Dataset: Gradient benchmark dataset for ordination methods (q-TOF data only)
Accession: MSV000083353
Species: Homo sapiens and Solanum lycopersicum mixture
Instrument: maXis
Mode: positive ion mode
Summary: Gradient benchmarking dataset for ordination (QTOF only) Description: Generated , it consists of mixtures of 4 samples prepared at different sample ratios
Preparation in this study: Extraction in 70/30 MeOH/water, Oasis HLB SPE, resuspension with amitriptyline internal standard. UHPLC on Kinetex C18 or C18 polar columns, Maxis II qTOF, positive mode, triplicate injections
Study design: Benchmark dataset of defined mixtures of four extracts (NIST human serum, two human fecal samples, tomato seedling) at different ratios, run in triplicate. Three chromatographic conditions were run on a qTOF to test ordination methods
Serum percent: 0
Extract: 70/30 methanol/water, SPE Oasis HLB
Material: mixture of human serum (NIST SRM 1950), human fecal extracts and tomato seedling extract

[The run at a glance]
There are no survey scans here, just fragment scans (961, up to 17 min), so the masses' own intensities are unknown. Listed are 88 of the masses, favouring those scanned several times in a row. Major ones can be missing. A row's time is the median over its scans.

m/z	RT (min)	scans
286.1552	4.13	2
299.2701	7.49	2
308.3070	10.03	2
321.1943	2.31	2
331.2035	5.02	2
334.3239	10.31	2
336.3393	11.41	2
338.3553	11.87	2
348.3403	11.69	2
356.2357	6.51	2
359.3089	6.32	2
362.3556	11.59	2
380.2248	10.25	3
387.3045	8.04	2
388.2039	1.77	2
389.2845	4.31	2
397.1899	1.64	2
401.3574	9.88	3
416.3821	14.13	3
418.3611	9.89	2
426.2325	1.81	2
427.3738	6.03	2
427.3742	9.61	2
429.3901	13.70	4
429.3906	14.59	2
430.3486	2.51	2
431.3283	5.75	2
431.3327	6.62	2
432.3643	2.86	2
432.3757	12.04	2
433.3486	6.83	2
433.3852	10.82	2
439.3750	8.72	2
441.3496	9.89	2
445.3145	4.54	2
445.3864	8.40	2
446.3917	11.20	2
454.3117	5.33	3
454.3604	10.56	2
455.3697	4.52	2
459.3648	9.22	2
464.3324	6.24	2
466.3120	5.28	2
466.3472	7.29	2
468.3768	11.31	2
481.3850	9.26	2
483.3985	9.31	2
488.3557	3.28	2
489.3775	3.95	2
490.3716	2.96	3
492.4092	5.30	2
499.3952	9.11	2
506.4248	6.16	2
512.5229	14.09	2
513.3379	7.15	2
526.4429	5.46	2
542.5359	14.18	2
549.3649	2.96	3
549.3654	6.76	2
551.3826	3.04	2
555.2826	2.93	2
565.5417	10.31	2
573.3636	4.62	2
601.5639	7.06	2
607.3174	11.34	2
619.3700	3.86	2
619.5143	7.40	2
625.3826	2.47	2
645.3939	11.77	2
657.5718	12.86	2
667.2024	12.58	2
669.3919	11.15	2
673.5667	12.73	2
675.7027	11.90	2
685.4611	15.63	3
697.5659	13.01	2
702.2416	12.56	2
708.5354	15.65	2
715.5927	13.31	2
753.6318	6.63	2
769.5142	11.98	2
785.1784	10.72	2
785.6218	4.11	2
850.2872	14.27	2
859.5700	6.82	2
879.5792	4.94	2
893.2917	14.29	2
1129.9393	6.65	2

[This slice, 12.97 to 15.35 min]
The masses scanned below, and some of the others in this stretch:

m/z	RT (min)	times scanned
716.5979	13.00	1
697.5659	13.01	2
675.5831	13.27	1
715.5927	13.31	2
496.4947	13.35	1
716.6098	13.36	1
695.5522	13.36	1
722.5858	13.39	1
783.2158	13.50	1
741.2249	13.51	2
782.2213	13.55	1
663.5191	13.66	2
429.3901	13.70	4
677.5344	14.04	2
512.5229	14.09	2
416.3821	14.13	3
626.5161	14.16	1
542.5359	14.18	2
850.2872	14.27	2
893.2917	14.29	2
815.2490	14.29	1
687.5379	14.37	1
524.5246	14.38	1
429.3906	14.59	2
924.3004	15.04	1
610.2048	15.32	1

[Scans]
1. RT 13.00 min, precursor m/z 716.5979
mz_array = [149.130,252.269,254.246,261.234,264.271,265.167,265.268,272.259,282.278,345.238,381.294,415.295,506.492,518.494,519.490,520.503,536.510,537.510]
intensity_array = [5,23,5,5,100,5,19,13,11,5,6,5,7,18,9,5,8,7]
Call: Best ion formula, uncertain: C41H83NO6P+. Estimated probability 0.51.
Assigned peaks: 252.269 = C17H34N+; 254.246 = C16H32NO+; 264.271 = C18H34N+; 272.259 = C16H34NO2+; 282.278 = C18H36NO+; 415.295 = C23H44O4P+; 506.492 = C33H64NO2+; 518.494 = C34H64NO2+

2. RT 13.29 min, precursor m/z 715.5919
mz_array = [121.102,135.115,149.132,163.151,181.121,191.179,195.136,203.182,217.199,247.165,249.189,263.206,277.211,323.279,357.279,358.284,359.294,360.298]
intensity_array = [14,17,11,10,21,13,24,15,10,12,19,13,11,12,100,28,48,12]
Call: Best ion formula, uncertain: C44H79N2O5+. Estimated probability 0.52.
Assigned peaks: 121.102 = C9H13+; 135.115 = C10H15+; 149.132 = C11H17+; 181.121 = C11H17O2+; 191.179 = C14H23+; 195.136 = C12H19O2+; 203.182 = C15H23+; 247.165 = C11H23N2O4+; 277.211 = C13H29N2O4+

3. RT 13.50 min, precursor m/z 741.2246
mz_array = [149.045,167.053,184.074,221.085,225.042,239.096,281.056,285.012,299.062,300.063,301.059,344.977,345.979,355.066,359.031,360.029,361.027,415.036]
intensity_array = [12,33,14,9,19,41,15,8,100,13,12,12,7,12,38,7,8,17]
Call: Likely siloxane background ion. Estimated probability 0.95.

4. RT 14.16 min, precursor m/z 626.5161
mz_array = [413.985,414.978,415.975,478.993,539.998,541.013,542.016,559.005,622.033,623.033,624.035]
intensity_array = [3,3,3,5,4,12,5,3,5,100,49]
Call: Best ion formula, uncertain: C33H72NO9+. Some main peaks are unassigned, so the spectrum may be mixed.

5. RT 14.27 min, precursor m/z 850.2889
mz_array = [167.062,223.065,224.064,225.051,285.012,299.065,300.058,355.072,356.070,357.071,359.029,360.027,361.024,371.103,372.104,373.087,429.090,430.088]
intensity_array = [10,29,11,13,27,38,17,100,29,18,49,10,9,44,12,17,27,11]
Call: Likely siloxane background ion. Estimated probability 0.95.

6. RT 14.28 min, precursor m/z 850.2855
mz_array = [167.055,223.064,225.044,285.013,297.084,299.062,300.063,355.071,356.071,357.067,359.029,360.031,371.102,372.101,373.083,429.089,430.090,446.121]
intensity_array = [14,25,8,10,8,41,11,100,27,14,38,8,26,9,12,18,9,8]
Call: Likely siloxane background ion. Estimated probability 0.95.

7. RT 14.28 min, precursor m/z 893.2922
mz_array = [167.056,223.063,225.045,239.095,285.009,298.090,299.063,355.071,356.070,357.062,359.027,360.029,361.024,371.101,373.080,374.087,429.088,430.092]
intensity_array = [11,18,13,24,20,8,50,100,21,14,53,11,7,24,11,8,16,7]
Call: Likely siloxane background ion. Estimated probability 0.95.

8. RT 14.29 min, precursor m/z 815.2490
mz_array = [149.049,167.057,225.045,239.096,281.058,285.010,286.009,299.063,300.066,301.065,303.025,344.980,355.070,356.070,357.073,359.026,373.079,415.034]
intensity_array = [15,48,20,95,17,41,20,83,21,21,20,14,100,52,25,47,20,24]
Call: Likely siloxane background ion. Estimated probability 0.95.

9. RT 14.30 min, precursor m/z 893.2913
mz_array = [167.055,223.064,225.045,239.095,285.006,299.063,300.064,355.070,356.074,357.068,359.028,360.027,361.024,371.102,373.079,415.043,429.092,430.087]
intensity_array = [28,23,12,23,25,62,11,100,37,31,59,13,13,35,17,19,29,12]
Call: Likely siloxane background ion. Estimated probability 0.95.

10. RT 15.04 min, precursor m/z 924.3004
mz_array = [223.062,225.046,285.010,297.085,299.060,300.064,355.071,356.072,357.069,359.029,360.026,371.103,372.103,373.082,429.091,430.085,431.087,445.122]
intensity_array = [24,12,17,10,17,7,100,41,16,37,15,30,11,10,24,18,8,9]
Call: Likely siloxane background ion. Estimated probability 0.95.

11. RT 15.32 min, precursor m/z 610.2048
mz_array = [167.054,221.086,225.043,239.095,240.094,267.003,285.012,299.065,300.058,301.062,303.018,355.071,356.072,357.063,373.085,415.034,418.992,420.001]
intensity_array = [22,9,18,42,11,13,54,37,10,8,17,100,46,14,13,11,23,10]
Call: Likely siloxane background ion. Estimated probability 0.95.

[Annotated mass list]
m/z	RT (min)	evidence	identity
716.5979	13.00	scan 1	tentatively C41H83NO6P+
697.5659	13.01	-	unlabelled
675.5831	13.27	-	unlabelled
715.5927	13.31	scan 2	tentatively C44H79N2O5+
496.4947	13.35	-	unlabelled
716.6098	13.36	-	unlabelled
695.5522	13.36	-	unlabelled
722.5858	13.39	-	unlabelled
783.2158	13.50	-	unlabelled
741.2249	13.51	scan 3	probably a siloxane background ion
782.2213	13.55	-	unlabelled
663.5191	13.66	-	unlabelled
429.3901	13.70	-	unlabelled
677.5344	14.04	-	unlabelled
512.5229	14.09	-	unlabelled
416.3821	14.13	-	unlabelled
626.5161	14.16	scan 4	tentatively C33H72NO9+ (the spectrum may be mixed)
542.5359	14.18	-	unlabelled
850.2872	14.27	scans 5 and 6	probably a siloxane background ion
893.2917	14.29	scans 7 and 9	probably a siloxane background ion
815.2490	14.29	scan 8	probably a siloxane background ion
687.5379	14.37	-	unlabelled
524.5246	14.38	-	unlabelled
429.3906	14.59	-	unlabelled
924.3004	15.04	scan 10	probably a siloxane background ion
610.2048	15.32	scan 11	probably a siloxane background ion